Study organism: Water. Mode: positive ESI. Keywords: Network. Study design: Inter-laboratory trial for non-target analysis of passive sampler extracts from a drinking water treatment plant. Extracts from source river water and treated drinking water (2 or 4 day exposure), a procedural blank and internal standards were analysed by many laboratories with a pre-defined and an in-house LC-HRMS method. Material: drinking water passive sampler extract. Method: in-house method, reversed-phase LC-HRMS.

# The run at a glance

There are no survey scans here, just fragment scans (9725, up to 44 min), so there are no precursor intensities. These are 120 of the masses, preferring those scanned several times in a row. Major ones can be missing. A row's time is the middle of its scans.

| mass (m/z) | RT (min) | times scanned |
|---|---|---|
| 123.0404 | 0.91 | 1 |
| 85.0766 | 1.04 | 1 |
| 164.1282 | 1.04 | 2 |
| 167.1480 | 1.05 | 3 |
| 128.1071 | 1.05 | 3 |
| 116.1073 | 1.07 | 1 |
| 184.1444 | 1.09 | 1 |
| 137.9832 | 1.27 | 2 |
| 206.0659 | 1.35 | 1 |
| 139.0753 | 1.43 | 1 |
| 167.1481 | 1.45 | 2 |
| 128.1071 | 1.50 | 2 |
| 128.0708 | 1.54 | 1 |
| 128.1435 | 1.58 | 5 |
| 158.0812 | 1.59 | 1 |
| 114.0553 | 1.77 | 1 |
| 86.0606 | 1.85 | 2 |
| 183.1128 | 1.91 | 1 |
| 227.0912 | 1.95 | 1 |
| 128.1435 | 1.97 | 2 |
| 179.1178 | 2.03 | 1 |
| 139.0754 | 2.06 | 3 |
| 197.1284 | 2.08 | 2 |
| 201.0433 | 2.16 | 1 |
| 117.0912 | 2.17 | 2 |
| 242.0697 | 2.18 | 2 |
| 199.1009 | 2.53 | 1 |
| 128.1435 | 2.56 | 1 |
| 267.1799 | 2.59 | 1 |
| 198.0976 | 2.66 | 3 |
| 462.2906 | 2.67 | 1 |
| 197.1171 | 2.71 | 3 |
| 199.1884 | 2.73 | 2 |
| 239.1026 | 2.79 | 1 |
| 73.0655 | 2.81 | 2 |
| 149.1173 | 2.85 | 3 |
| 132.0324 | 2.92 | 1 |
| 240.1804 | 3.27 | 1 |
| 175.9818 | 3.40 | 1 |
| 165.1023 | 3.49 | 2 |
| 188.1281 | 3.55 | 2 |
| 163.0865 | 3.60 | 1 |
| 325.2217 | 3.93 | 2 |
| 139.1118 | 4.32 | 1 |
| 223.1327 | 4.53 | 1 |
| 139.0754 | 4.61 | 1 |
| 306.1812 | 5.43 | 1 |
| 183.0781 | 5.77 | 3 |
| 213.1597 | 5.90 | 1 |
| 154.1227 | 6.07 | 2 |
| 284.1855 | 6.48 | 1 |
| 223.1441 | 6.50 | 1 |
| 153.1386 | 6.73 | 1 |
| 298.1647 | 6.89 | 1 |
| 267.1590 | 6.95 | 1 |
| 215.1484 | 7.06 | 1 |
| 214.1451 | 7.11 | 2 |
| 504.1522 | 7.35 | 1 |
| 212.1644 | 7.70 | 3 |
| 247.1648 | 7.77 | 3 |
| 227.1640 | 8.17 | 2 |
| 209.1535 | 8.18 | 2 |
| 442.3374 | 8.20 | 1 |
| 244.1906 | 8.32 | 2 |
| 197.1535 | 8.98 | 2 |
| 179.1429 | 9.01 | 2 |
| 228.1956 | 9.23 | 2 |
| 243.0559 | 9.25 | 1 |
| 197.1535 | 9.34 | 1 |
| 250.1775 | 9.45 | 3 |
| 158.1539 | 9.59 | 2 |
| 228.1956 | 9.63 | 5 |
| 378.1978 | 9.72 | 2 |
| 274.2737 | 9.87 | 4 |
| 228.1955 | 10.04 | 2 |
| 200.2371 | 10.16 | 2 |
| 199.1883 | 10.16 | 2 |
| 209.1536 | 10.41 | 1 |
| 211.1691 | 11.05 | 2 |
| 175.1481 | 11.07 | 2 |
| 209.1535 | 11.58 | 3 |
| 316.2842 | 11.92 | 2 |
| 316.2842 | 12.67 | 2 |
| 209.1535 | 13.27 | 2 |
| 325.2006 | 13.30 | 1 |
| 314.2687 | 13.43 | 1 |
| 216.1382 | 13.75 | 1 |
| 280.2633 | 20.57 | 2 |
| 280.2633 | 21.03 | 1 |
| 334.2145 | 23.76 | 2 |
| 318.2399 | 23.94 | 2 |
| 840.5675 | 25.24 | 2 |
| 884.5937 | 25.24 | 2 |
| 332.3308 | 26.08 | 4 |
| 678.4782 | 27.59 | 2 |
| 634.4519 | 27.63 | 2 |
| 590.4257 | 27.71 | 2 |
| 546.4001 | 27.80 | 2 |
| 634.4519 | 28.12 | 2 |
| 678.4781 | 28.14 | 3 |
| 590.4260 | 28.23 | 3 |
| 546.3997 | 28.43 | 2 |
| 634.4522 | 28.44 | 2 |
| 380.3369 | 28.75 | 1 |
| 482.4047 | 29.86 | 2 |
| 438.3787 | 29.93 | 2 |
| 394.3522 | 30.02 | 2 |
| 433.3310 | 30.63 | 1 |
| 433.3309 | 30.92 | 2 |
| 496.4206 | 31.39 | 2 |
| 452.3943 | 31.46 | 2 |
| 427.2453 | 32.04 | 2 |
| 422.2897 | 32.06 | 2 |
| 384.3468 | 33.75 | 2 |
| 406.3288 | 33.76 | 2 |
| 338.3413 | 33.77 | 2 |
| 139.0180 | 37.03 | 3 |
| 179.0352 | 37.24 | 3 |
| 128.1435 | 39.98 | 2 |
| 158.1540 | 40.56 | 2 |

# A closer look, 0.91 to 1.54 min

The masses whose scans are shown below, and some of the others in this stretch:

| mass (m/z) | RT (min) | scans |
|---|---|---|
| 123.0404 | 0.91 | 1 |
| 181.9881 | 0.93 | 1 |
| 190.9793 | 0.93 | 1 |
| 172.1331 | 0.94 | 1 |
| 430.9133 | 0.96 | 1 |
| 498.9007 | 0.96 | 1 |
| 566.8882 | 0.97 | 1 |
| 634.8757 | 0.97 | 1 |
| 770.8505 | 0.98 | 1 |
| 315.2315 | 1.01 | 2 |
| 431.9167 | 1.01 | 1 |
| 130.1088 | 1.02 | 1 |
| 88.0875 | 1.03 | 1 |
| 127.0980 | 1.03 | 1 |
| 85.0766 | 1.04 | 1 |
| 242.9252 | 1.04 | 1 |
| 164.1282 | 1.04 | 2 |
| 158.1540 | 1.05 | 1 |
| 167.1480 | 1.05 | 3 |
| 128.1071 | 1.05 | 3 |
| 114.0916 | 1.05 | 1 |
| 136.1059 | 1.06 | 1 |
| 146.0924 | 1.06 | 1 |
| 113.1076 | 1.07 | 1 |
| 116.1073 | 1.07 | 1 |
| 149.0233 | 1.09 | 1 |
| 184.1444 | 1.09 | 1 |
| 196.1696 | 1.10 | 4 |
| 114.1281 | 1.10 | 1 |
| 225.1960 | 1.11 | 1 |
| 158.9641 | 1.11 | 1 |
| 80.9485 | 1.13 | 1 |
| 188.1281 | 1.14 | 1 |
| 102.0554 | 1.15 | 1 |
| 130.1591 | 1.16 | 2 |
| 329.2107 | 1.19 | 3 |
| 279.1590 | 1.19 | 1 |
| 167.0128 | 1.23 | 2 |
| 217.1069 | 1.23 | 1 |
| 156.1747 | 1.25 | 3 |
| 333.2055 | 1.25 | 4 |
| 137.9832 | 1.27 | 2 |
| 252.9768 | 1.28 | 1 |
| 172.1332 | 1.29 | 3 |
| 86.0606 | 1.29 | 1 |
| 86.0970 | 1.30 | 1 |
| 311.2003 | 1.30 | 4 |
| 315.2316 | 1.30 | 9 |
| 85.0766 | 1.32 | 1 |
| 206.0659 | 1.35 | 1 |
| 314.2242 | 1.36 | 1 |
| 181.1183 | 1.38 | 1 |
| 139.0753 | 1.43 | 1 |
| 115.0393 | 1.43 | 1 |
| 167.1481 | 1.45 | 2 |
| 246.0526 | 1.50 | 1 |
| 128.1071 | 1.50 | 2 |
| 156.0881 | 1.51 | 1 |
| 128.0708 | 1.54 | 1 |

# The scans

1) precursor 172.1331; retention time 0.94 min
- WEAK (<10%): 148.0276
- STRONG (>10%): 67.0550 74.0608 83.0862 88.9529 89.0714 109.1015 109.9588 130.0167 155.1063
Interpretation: Ion formula C9H18NO2+; adduct and structure open. (p = 1.00).
Fragment ions: 155.1063: C9H15O2+ loss of NH3 | 109.1015: C8H13+ loss of CH5NO2 | 83.0862: C6H11+ loss of C3H7NO2 | 67.0550: C5H7+

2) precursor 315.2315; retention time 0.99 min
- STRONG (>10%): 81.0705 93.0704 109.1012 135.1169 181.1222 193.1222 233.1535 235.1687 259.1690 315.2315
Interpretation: C21H31O2+; most likely C21H30O2 as [M+H]+. No structure assigned. (p = 0.95).
Possible structures for C21H30O2 [M+H]+ (probability): 21% delta9-Tetrahydrocannabinol, CCCCCc1cc(O)c2c(c1)OC(C)(C)C1CCC(C)=CC21 | 19% Cannabidiol, C=C(C)C1CCC(C)=CC1c1c(O)cc(CCCCC)cc1O | 4% Isotetrahydrocannabinol, C=C(C)C1CCC2(C)CC1c1c(O)cc(CCCCC)cc1O2 | 4% C=C(C)C1CCC=C(C)C1c1c(O)cc(CCCCC)cc1O | 4% CC=CC1CCC(C)=CC1c1c(O)cc(CCCCC)cc1O | 48% something else
Fragment ions: 315.2315: precursor | 259.1690: C17H23O2+ loss of C4H8 | 235.1687: C15H23O2+ loss of C6H8 | 233.1535: C15H21O2+ loss of C6H10 | 193.1222: C12H17O2+ | 181.1222: C11H17O2+ | 135.1169: C10H15+ | 109.1012: C8H13+ | 93.0704: C7H9+ | 81.0705: C6H9+

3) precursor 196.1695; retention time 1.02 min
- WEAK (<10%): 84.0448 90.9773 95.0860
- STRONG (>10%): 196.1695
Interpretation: C12H22NO+; most likely C12H21NO as [M+H]+. No structure assigned. (p = 0.90).
Fragment ions: 196.1695: precursor | 95.0860: C7H11+ | 84.0448: C4H6NO+

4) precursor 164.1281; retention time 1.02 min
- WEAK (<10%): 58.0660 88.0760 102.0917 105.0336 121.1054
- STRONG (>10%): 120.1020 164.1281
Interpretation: Likely tris(2-hydroxyethyl)-methylazanium, C[N+](CCO)(CCO)CCO (C7H18NO3, [M]+). (p = 0.74).
Possible structures for C7H18NO3 [M]+ (probability): 74% tris(2-hydroxyethyl)-methylazanium, C[N+](CCO)(CCO)CCO | 26% something else
Fragment ions: 164.1281: precursor | 120.1020: C5H14NO2+ loss of C2H4O | 102.0917: C5H12NO+ loss of C2H6O2 | 88.0760: C4H10NO+ loss of C3H8O2 | 58.0660: C3H8N+

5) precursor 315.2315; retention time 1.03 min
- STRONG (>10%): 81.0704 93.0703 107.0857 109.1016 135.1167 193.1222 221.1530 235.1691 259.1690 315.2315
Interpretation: C21H31O2+; most likely C21H30O2 as [M+H]+. No structure assigned. (p = 0.95).
Possible structures for C21H30O2 [M+H]+ (probability): 21% delta9-Tetrahydrocannabinol, CCCCCc1cc(O)c2c(c1)OC(C)(C)C1CCC(C)=CC21 | 19% Cannabidiol, C=C(C)C1CCC(C)=CC1c1c(O)cc(CCCCC)cc1O | 4% Isotetrahydrocannabinol, C=C(C)C1CCC2(C)CC1c1c(O)cc(CCCCC)cc1O2 | 4% C=C(C)C1CCC=C(C)C1c1c(O)cc(CCCCC)cc1O | 4% CC=CC1CCC(C)=CC1c1c(O)cc(CCCCC)cc1O | 48% something else
Fragment ions: 315.2315: precursor | 259.1690: C17H23O2+ loss of C4H8 | 235.1691: C15H23O2+ loss of C6H8 | 221.1530: C14H21O2+ loss of C7H10 | 193.1222: C12H17O2+ | 135.1167: C10H15+ | 109.1016: C8H13+ | 107.0857: C8H11+ | 93.0703: C7H9+ | 81.0704: C6H9+

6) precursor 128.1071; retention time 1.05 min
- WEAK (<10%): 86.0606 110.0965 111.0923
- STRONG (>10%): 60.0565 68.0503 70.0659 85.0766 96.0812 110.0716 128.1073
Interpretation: C7H14NO+; most likely C7H13NO as [M+H]+. No structure assigned.

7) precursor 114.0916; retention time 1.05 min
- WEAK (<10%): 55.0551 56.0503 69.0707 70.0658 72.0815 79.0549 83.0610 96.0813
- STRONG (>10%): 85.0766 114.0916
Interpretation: Best ion formula, uncertain: C6H12NO+. This scan alone may not settle the call. (p = 0.80).
Fragment ions: 114.0916: precursor | 96.0813: C6H10N+ loss of H2O | 79.0549: C6H7+ loss of H2O + NH3 | 72.0815: C4H10N+ loss of C2H2O | 70.0658: C4H8N+ loss of C2H4O | 69.0707: C5H9+ loss of CH3NO | 56.0503: C3H6N+ loss of C3H6O | 55.0551: C4H7+ loss of C2H5NO

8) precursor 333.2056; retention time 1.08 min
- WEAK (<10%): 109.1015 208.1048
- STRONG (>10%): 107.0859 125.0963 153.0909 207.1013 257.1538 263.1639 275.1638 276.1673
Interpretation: Tentatively Cannabichromanon, CCCCCc1cc(O)c2c(c1)OC(C)(C)C(CCC(C)=O)C2=O or a related isomer (C20H28O4, [M+H]+). (p = 0.52).
Possible structures for C20H28O4 [M+H]+ (probability): 47% Cannabichromanon, CCCCCc1cc(O)c2c(c1)OC(C)(C)C(CCC(C)=O)C2=O | 53% something else
Fragment ions: 275.1638: C17H23O3+ loss of C3H6O | 263.1639: C16H23O3+ loss of C4H6O | 257.1538: C17H21O2+ loss of C3H8O2 | 207.1013: C12H15O3+ | 153.0909: C9H13O2+ | 125.0963: C8H13O+ | 109.1015: C8H13+ | 107.0859: C8H11+

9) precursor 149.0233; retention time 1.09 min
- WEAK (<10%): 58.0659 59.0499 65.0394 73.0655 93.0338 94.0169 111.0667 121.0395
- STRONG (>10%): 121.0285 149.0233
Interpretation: Ion formula C8H5O3+; adduct and structure open. (p = 1.00).
Fragment ions: 149.0233: precursor | 121.0285: C7H5O2+ loss of CO | 93.0338: C6H5O+ loss of C2O2 | 65.0394: C5H5+ loss of C3O3

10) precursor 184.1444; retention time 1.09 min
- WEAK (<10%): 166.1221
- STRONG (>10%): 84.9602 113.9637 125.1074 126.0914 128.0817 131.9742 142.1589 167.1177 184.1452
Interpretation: C9H18N3O+; most likely C9H17N3O as [M+H]+. No structure assigned. (p = 0.80).
Fragment ions: 184.1452: precursor | 167.1177: C9H15N2O+ loss of NH3 | 128.0817: C5H10N3O+ loss of C4H8 | 126.0914: C7H12NO+ loss of C2H6N2 | 125.1074: C7H13N2+ loss of C2H5NO

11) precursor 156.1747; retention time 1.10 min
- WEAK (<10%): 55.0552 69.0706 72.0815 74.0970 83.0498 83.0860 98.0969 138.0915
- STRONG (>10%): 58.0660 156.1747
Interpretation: Ion formula C10H22N+; adduct and structure open. This scan alone may not settle the call. (p = 0.97).
Fragment ions: 156.1747: precursor | 98.0969: C6H12N+ loss of C4H10 | 83.0860: C6H11+ loss of C4H11N | 74.0970: C4H12N+ loss of C6H10 | 72.0815: C4H10N+ loss of C6H12 | 69.0706: C5H9+ loss of C5H13N | 58.0660: C3H8N+ loss of C7H14 | 55.0552: C4H7+

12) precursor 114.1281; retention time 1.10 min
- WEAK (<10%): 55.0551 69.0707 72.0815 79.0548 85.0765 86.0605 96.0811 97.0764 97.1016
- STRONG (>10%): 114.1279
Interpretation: C7H16N+; most likely C7H15N as [M+H]+. No structure assigned. (p = 0.94).
Possible structures for C7H15N [M+H]+ (probability): 6% Azocane, C1CCCNCCC1 | 5% 2,6-Dimethylpiperidine, CC1CCCC(C)N1 | 5% 2-ethylpiperidine, CCC1CCCCN1 | 4% 2,4-dimethylpiperidine, CC1CCNC(C)C1 | 80% something else
Fragment ions: 114.1279: precursor | 97.1016: C7H13+ loss of NH3 | 72.0815: C4H10N+ loss of C3H6 | 69.0707: C5H9+ loss of C2H7N | 55.0551: C4H7+ loss of C3H9N

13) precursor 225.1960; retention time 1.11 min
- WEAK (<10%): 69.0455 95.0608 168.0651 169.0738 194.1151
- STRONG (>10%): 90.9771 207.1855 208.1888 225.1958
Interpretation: C13H25N2O+; most likely C13H24N2O as [M+H]+. No structure assigned. (p = 0.93).
Possible structures for C13H24N2O [M+H]+ (probability): 36% 1-(1H-imidazol-2-yl)decan-1-ol, CCCCCCCCCC(O)c1ncc[nH]1 | 12% 1-(1H-imidazol-2-yl)decan-2-ol, CCCCCCCCC(O)Cc1ncc[nH]1 | 4% CCCCCCCCCC(O)c1cnc[nH]1 (in silico) | 48% something else
Fragment ions: 225.1958: precursor | 207.1855: C13H23N2+ loss of H2O | 69.0455: C3H5N2+

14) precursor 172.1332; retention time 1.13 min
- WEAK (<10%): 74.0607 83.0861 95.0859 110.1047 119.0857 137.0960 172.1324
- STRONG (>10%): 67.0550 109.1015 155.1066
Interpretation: C9H18NO2+; most likely C9H14O2 as [M+NH4]+. No structure assigned. (p = 0.93).
Fragment ions: 172.1324: precursor | 155.1066: C9H15O2+ loss of NH3 | 137.0960: C9H13O+ loss of H2O + NH3 | 119.0857: C9H11+ loss of 2 H2O + NH3 | 109.1015: C8H13+ loss of CH5NO2 | 95.0859: C7H11+ loss of C2H7NO2 | 83.0861: C6H11+ loss of C3H7NO2 | 67.0550: C5H7+

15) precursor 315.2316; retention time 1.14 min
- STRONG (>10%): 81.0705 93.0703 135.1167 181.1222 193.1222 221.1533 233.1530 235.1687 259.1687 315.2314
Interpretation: C21H31O2+; most likely C21H30O2 as [M+H]+. No structure assigned. (p = 0.95).
Possible structures for C21H30O2 [M+H]+ (probability): 21% delta9-Tetrahydrocannabinol, CCCCCc1cc(O)c2c(c1)OC(C)(C)C1CCC(C)=CC21 | 19% Cannabidiol, C=C(C)C1CCC(C)=CC1c1c(O)cc(CCCCC)cc1O | 4% Isotetrahydrocannabinol, C=C(C)C1CCC2(C)CC1c1c(O)cc(CCCCC)cc1O2 | 4% C=C(C)C1CCC=C(C)C1c1c(O)cc(CCCCC)cc1O | 4% CC=CC1CCC(C)=CC1c1c(O)cc(CCCCC)cc1O | 48% something else
Fragment ions: 315.2314: precursor | 259.1687: C17H23O2+ loss of C4H8 | 235.1687: C15H23O2+ loss of C6H8 | 233.1530: C15H21O2+ loss of C6H10 | 221.1533: C14H21O2+ loss of C7H10 | 193.1222: C12H17O2+ | 181.1222: C11H17O2+ | 135.1167: C10H15+ | 93.0703: C7H9+ | 81.0705: C6H9+

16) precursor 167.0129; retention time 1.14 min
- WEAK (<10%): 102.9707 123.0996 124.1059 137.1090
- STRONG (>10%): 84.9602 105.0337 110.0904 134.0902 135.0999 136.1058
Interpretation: Reads as inorganic or metal-containing ion. This scan alone may not settle the call. (p = 0.78)

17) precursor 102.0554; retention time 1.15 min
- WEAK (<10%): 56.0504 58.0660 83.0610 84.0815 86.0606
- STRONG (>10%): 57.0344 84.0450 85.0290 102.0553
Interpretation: Losses from the precursor: NH3 to 85.0290, H2O to 84.0450, CH3NO to 57.0344.

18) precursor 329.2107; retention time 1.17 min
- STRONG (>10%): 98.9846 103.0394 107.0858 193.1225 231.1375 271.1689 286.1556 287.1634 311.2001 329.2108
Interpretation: C21H29O3+; most likely C21H28O3 as [M+H]+. No structure assigned. (p = 0.82).
Possible structures for C21H28O3 [M+H]+ (probability): 8% CCCCCc1cc(O)c2c(c1)OC(C)(C)C1=C2C(=O)C(C)CC1 | 8% CCCCCc1cc(O)c2c(c1)OC(C)(C)C1=C2CC(C)CC1=O | 84% something else
Fragment ions: 329.2108: precursor | 311.2001: C21H27O2+ loss of H2O | 287.1634: C18H23O3+ loss of C3H6 | 286.1556: C18H22O3+• | 271.1689: C18H23O2+ loss of C3H6O | 231.1375: C15H19O2+ loss of C6H10O | 193.1225: C12H17O2+ | 107.0858: C8H11+ | 103.0394: C4H7O3+

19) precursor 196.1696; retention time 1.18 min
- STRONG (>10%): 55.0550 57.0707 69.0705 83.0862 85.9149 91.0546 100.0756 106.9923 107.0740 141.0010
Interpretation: Ion formula C12H22NO+; adduct and structure open. (p = 0.99).
Fragment ions: 100.0756: C5H10NO+ loss of C7H12 | 91.0546: C7H7+ | 83.0862: C6H11+ | 69.0705: C5H9+ | 57.0707: C4H9+ | 55.0550: C4H7+

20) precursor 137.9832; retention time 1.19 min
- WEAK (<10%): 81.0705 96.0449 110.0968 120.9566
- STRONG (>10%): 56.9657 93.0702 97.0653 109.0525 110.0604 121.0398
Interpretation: Not annotated.

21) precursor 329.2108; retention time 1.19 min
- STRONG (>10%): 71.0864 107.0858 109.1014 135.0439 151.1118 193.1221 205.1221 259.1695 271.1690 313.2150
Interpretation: C21H29O3+; most likely C21H28O3 as [M+H]+. No structure assigned. (p = 0.75).
Fragment ions: 271.1690: C18H23O2+ loss of C3H6O | 259.1695: C17H23O2+ loss of C4H6O | 205.1221: C13H17O2+ | 193.1221: C12H17O2+ | 151.1118: C10H15O+ | 135.0439: C8H7O2+ | 109.1014: C8H13+ | 107.0858: C8H11+ | 71.0864: C5H11+

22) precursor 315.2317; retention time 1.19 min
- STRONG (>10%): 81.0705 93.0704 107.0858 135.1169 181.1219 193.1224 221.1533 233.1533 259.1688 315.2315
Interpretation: C21H31O2+; most likely C21H30O2 as [M+H]+. No structure assigned. (p = 0.95).
Possible structures for C21H30O2 [M+H]+ (probability): 21% delta9-Tetrahydrocannabinol, CCCCCc1cc(O)c2c(c1)OC(C)(C)C1CCC(C)=CC21 | 19% Cannabidiol, C=C(C)C1CCC(C)=CC1c1c(O)cc(CCCCC)cc1O | 4% Isotetrahydrocannabinol, C=C(C)C1CCC2(C)CC1c1c(O)cc(CCCCC)cc1O2 | 4% C=C(C)C1CCC=C(C)C1c1c(O)cc(CCCCC)cc1O | 4% CC=CC1CCC(C)=CC1c1c(O)cc(CCCCC)cc1O | 48% something else
Fragment ions: 315.2315: precursor | 259.1688: C17H23O2+ loss of C4H8 | 233.1533: C15H21O2+ loss of C6H10 | 221.1533: C14H21O2+ loss of C7H10 | 193.1224: C12H17O2+ | 181.1219: C11H17O2+ | 135.1169: C10H15+ | 107.0858: C8H11+ | 93.0704: C7H9+ | 81.0705: C6H9+

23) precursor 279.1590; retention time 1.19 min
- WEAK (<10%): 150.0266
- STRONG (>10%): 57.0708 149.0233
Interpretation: C16H23O4+; most likely C16H22O4 as [M+H]+. No structure assigned. (p = 1.00).
Fragment ions: 149.0233: C8H5O3+ | 57.0708: C4H9+

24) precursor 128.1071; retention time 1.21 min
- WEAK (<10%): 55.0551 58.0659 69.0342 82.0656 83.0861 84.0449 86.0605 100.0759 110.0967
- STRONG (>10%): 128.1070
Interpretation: Ion formula C7H14NO+; adduct and structure open. (p = 0.99).
Fragment ions: 128.1070: precursor | 110.0967: C7H12N+ loss of H2O | 100.0759: C5H10NO+ loss of C2H4 | 86.0605: C4H8NO+ loss of C3H6 | 84.0449: C4H6NO+ loss of C3H8 | 83.0861: C6H11+ loss of CH3NO | 82.0656: C5H8N+ loss of C2H6O | 69.0342: C4H5O+ loss of C3H9N | 58.0659: C3H8N+ loss of C4H6O | 55.0551: C4H7+ loss of C3H7NO

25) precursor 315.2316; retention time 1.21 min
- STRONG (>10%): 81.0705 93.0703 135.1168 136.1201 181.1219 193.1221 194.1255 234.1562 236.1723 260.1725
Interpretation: C21H31O2+; most likely C21H30O2 as [M+H]+. No structure assigned. (p = 0.91).
Possible structures for C21H30O2 [M+H]+ (probability): 20% delta9-Tetrahydrocannabinol, CCCCCc1cc(O)c2c(c1)OC(C)(C)C1CCC(C)=CC21 | 19% Cannabidiol, C=C(C)C1CCC(C)=CC1c1c(O)cc(CCCCC)cc1O | 4% Isotetrahydrocannabinol, C=C(C)C1CCC2(C)CC1c1c(O)cc(CCCCC)cc1O2 | 4% C=C(C)C1CCC=C(C)C1c1c(O)cc(CCCCC)cc1O | 4% CC=CC1CCC(C)=CC1c1c(O)cc(CCCCC)cc1O | 49% something else
Fragment ions: 193.1221: C12H17O2+ | 181.1219: C11H17O2+ | 135.1168: C10H15+ | 93.0703: C7H9+ | 81.0705: C6H9+

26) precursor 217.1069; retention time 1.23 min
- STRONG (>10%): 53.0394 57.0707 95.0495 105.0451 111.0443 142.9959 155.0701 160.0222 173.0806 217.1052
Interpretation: Best ion formula, uncertain: C10H17O5+. (p = 0.52).
Fragment ions: 217.1052: precursor | 173.0806: C8H13O4+ loss of C2H4O | 155.0701: C8H11O3+ loss of C2H6O2 | 111.0443: C6H7O2+ | 95.0495: C6H7O+ | 57.0707: C4H9+ | 53.0394: C4H5+

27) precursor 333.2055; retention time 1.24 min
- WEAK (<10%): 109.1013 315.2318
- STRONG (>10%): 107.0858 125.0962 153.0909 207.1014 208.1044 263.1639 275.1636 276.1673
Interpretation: Tentatively Cannabichromanon, CCCCCc1cc(O)c2c(c1)OC(C)(C)C(CCC(C)=O)C2=O or a related isomer (C20H28O4, [M+H]+). (p = 0.52).
Possible structures for C20H28O4 [M+H]+ (probability): 47% Cannabichromanon, CCCCCc1cc(O)c2c(c1)OC(C)(C)C(CCC(C)=O)C2=O | 53% something else
Fragment ions: 275.1636: C17H23O3+ loss of C3H6O | 263.1639: C16H23O3+ loss of C4H6O | 207.1014: C12H15O3+ | 153.0909: C9H13O2+ | 125.0962: C8H13O+ | 109.1013: C8H13+ | 107.0858: C8H11+

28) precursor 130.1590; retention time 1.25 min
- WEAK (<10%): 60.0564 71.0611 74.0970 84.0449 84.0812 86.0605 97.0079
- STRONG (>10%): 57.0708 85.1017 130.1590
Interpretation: Best ion formula, uncertain: C8H20N+. (p = 0.87).
Fragment ions: 130.1590: precursor | 85.1017: C6H13+ loss of C2H7N | 74.0970: C4H12N+ loss of C4H8 | 57.0708: C4H9+ loss of C4H11N

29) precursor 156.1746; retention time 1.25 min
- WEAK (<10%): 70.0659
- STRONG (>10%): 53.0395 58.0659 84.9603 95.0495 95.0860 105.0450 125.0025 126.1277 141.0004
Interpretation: C10H22N+; most likely C10H18 as [M+NH4]+. No structure assigned. Some main peaks are unassigned, so the spectrum may be mixed.

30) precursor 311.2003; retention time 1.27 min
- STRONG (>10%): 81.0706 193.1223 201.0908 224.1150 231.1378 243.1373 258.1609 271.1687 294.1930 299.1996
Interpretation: Ion formula C21H27O2+; adduct and structure open. (p = 0.93).
Fragment ions: 271.1687: C18H23O2+ loss of C3H4 | 258.1609: C17H22O2+• | 243.1373: C16H19O2+ loss of C5H8 | 231.1378: C15H19O2+ loss of C6H8 | 201.0908: C13H13O2+ | 193.1223: C12H17O2+ | 81.0706: C6H9+

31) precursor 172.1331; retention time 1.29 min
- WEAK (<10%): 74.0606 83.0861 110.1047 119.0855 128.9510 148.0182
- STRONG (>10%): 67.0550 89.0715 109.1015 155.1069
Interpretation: Ion formula C9H18NO2+; adduct and structure open. (p = 1.00).
Fragment ions: 155.1069: C9H15O2+ loss of NH3 | 119.0855: C9H11+ loss of 2 H2O + NH3 | 109.1015: C8H13+ loss of CH5NO2 | 83.0861: C6H11+ loss of C3H7NO2 | 67.0550: C5H7+

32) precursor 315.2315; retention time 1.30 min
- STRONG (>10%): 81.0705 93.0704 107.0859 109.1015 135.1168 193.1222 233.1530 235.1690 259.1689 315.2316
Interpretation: C21H31O2+; most likely C21H30O2 as [M+H]+. No structure assigned. (p = 0.95).
Possible structures for C21H30O2 [M+H]+ (probability): 21% delta9-Tetrahydrocannabinol, CCCCCc1cc(O)c2c(c1)OC(C)(C)C1CCC(C)=CC21 | 19% Cannabidiol, C=C(C)C1CCC(C)=CC1c1c(O)cc(CCCCC)cc1O | 4% Isotetrahydrocannabinol, C=C(C)C1CCC2(C)CC1c1c(O)cc(CCCCC)cc1O2 | 4% C=C(C)C1CCC=C(C)C1c1c(O)cc(CCCCC)cc1O | 4% CC=CC1CCC(C)=CC1c1c(O)cc(CCCCC)cc1O | 48% something else
Fragment ions: 315.2316: precursor | 259.1689: C17H23O2+ loss of C4H8 | 235.1690: C15H23O2+ loss of C6H8 | 233.1530: C15H21O2+ loss of C6H10 | 193.1222: C12H17O2+ | 135.1168: C10H15+ | 109.1015: C8H13+ | 107.0859: C8H11+ | 93.0704: C7H9+ | 81.0705: C6H9+

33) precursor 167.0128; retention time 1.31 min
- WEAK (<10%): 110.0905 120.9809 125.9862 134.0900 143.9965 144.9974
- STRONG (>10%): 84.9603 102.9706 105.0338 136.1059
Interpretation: Reads as inorganic or metal-containing ion. (p = 0.80)

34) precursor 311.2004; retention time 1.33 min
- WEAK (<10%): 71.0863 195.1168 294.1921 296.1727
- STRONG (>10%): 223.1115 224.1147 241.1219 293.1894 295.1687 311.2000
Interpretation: Cannabinol, CCCCCc1cc(O)c2c(c1)OC(C)(C)c1ccc(C)cc1-2 or a close isomer (C21H26O2, [M+H]+). (p = 0.98). Likely class: Benzopyrans.
Possible structures for C21H26O2 [M+H]+ (probability): 36% Cannabinol, CCCCCc1cc(O)c2c(c1)OC(C)(C)c1ccc(C)cc1-2 | 5% Cannabinodiol, C=C(C)c1ccc(C)cc1-c1c(O)cc(CCCCC)cc1O | 4% 6,6,10-trimethyl-3-pentylbenzo[c]chromen-1-ol, CCCCCc1cc(O)c2c(c1)OC(C)(C)c1cccc(C)c1-2 | 55% something else
Fragment ions: 311.2000: precursor | 295.1687: C20H23O2+ loss of CH4 | 293.1894: C21H25O+ loss of H2O | 241.1219: C16H17O2+ loss of C5H10 | 223.1115: C16H15O+ loss of C5H12O | 195.1168: C15H15+ | 71.0863: C5H11+

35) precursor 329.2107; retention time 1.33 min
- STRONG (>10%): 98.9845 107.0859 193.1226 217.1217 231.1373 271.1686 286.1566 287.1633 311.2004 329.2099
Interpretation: C21H29O3+; most likely C21H28O3 as [M+H]+. No structure assigned. (p = 0.83).
Possible structures for C21H28O3 [M+H]+ (probability): 8% CCCCCc1cc(O)c2c(c1)OC(C)(C)C1=C2C(=O)C(C)CC1 | 8% CCCCCc1cc(O)c2c(c1)OC(C)(C)C1=C2CC(C)CC1=O | 84% something else
Fragment ions: 329.2099: precursor | 311.2004: C21H27O2+ loss of H2O | 287.1633: C18H23O3+ loss of C3H6 | 286.1566: C18H22O3+• | 271.1686: C18H23O2+ loss of C3H6O | 231.1373: C15H19O2+ loss of C6H10O | 217.1217: C14H17O2+ | 193.1226: C12H17O2+ | 107.0859: C8H11+

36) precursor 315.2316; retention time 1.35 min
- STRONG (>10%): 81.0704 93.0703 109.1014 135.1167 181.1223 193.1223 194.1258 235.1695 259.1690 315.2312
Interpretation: C21H31O2+; most likely C21H30O2 as [M+H]+. No structure assigned. (p = 0.95).
Possible structures for C21H30O2 [M+H]+ (probability): 21% delta9-Tetrahydrocannabinol, CCCCCc1cc(O)c2c(c1)OC(C)(C)C1CCC(C)=CC21 | 19% Cannabidiol, C=C(C)C1CCC(C)=CC1c1c(O)cc(CCCCC)cc1O | 4% Isotetrahydrocannabinol, C=C(C)C1CCC2(C)CC1c1c(O)cc(CCCCC)cc1O2 | 4% C=C(C)C1CCC=C(C)C1c1c(O)cc(CCCCC)cc1O | 4% CC=CC1CCC(C)=CC1c1c(O)cc(CCCCC)cc1O | 48% something else
Fragment ions: 315.2312: precursor | 259.1690: C17H23O2+ loss of C4H8 | 235.1695: C15H23O2+ loss of C6H8 | 193.1223: C12H17O2+ | 181.1223: C11H17O2+ | 135.1167: C10H15+ | 109.1014: C8H13+ | 93.0703: C7H9+ | 81.0704: C6H9+

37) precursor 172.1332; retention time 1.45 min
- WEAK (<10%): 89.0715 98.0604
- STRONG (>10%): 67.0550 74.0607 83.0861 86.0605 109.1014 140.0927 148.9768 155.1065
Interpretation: Ion formula C9H18NO2+; adduct and structure open. (p = 1.00).
Fragment ions: 155.1065: C9H15O2+ loss of NH3 | 109.1014: C8H13+ loss of CH5NO2 | 83.0861: C6H11+ loss of C3H7NO2 | 67.0550: C5H7+

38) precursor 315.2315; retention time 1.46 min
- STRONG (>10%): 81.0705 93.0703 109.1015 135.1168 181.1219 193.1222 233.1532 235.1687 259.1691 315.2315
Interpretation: C21H31O2+; most likely C21H30O2 as [M+H]+. No structure assigned. (p = 0.95).
Possible structures for C21H30O2 [M+H]+ (probability): 21% delta9-Tetrahydrocannabinol, CCCCCc1cc(O)c2c(c1)OC(C)(C)C1CCC(C)=CC21 | 19% Cannabidiol, C=C(C)C1CCC(C)=CC1c1c(O)cc(CCCCC)cc1O | 4% Isotetrahydrocannabinol, C=C(C)C1CCC2(C)CC1c1c(O)cc(CCCCC)cc1O2 | 4% C=C(C)C1CCC=C(C)C1c1c(O)cc(CCCCC)cc1O | 4% CC=CC1CCC(C)=CC1c1c(O)cc(CCCCC)cc1O | 48% something else
Fragment ions: 315.2315: precursor | 259.1691: C17H23O2+ loss of C4H8 | 235.1687: C15H23O2+ loss of C6H8 | 233.1532: C15H21O2+ loss of C6H10 | 193.1222: C12H17O2+ | 181.1219: C11H17O2+ | 135.1168: C10H15+ | 109.1015: C8H13+ | 93.0703: C7H9+ | 81.0705: C6H9+

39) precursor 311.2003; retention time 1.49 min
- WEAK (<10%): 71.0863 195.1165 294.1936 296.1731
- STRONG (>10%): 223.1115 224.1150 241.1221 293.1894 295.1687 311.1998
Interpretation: Cannabinol, CCCCCc1cc(O)c2c(c1)OC(C)(C)c1ccc(C)cc1-2 or a close isomer (C21H26O2, [M+H]+). (p = 0.98).
Possible structures for C21H26O2 [M+H]+ (probability): 37% Cannabinol, CCCCCc1cc(O)c2c(c1)OC(C)(C)c1ccc(C)cc1-2 | 5% Cannabinodiol, C=C(C)c1ccc(C)cc1-c1c(O)cc(CCCCC)cc1O | 4% 6,6,10-trimethyl-3-pentylbenzo[c]chromen-1-ol, CCCCCc1cc(O)c2c(c1)OC(C)(C)c1cccc(C)c1-2 | 54% something else
Fragment ions: 311.1998: precursor | 295.1687: C20H23O2+ loss of CH4 | 293.1894: C21H25O+ loss of H2O | 241.1221: C16H17O2+ loss of C5H10 | 223.1115: C16H15O+ loss of C5H12O | 195.1165: C15H15+ | 71.0863: C5H11+

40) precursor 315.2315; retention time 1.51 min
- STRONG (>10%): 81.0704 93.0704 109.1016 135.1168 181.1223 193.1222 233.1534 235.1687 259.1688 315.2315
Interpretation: C21H31O2+; most likely C21H30O2 as [M+H]+. No structure assigned. (p = 0.95).
Possible structures for C21H30O2 [M+H]+ (probability): 21% delta9-Tetrahydrocannabinol, CCCCCc1cc(O)c2c(c1)OC(C)(C)C1CCC(C)=CC21 | 19% Cannabidiol, C=C(C)C1CCC(C)=CC1c1c(O)cc(CCCCC)cc1O | 4% Isotetrahydrocannabinol, C=C(C)C1CCC2(C)CC1c1c(O)cc(CCCCC)cc1O2 | 4% C=C(C)C1CCC=C(C)C1c1c(O)cc(CCCCC)cc1O | 4% CC=CC1CCC(C)=CC1c1c(O)cc(CCCCC)cc1O | 48% something else
Fragment ions: 315.2315: precursor | 259.1688: C17H23O2+ loss of C4H8 | 235.1687: C15H23O2+ loss of C6H8 | 233.1534: C15H21O2+ loss of C6H10 | 193.1222: C12H17O2+ | 181.1223: C11H17O2+ | 135.1168: C10H15+ | 109.1016: C8H13+ | 93.0704: C7H9+ | 81.0704: C6H9+

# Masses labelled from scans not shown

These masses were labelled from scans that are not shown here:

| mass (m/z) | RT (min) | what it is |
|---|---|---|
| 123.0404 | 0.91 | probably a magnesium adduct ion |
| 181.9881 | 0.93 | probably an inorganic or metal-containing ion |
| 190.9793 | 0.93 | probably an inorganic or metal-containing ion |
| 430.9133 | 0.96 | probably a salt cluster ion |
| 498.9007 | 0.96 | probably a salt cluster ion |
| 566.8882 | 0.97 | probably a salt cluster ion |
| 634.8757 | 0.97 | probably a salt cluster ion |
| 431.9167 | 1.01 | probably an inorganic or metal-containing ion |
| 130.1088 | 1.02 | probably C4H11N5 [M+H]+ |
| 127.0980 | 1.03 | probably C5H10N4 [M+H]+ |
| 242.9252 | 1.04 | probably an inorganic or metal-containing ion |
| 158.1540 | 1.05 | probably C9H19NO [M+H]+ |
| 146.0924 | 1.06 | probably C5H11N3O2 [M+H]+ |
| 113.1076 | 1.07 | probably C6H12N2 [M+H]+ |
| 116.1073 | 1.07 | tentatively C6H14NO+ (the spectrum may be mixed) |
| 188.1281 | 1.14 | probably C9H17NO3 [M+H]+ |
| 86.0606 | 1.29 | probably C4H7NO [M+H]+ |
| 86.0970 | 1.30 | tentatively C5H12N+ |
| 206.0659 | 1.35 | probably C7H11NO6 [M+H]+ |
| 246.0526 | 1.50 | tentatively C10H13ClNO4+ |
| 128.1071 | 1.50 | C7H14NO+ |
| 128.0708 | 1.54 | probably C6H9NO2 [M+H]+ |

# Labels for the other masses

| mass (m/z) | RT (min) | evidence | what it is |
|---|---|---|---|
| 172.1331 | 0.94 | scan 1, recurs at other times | C9H18NO2+ (perhaps background, or a peak's tail) |
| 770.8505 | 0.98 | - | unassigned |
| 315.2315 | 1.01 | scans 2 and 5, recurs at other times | probably C21H30O2 [M+H]+ (perhaps background, or a peak's tail) |
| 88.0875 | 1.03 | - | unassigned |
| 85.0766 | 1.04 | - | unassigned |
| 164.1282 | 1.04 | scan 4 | likely tris(2-hydroxyethyl)-methylazanium, C7H18NO3 [M]+, usually a lab contaminant |
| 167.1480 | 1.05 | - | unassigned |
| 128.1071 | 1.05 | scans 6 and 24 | probably C7H13NO [M+H]+ |
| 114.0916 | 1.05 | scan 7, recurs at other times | tentatively C6H12NO+ (perhaps background, or a peak's tail) |
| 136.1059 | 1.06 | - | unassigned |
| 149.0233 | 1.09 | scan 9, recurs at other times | C8H5O3+ (perhaps background, or a peak's tail) |
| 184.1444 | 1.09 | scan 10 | probably C9H17N3O [M+H]+ |
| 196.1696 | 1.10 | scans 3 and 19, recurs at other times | probably C12H21NO [M+H]+ (perhaps background, or a peak's tail) |
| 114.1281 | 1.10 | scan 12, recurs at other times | probably C7H15N [M+H]+ (perhaps background, or a peak's tail) |
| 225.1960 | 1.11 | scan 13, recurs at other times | probably C13H24N2O [M+H]+ (perhaps background, or a peak's tail) |
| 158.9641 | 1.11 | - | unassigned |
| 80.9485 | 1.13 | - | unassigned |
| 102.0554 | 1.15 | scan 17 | unassigned |
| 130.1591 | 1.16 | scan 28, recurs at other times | tentatively C8H20N+ (perhaps background, or a peak's tail) |
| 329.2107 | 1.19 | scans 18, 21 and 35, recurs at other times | probably C21H28O3 [M+H]+ (perhaps background, or a peak's tail) |
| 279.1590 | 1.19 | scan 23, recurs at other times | probably C16H22O4 [M+H]+ (perhaps background, or a peak's tail) |
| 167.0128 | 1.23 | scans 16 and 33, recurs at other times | probably an inorganic or metal-containing ion (perhaps background, or a peak's tail) |
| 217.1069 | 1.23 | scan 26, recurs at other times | tentatively C10H17O5+ (perhaps background, or a peak's tail) |
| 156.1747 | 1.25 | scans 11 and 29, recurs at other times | probably C10H18 [M+NH4]+ (the spectrum may be mixed) (perhaps background, or a peak's tail) |
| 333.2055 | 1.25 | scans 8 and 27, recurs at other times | tentatively Cannabichromanon or an isomer, C20H28O4 [M+H]+ (perhaps background, or a peak's tail) |
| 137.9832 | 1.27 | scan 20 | unassigned |
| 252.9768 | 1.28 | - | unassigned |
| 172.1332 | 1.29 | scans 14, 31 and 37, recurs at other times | probably C9H14O2 [M+NH4]+ (perhaps background, or a peak's tail) |
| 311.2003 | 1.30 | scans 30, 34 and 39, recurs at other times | Cannabinol or an isomer, C21H26O2 [M+H]+ (perhaps background, or a peak's tail) |
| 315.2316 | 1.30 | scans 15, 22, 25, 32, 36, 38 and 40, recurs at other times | probably C21H30O2 [M+H]+ (perhaps background, or a peak's tail) |
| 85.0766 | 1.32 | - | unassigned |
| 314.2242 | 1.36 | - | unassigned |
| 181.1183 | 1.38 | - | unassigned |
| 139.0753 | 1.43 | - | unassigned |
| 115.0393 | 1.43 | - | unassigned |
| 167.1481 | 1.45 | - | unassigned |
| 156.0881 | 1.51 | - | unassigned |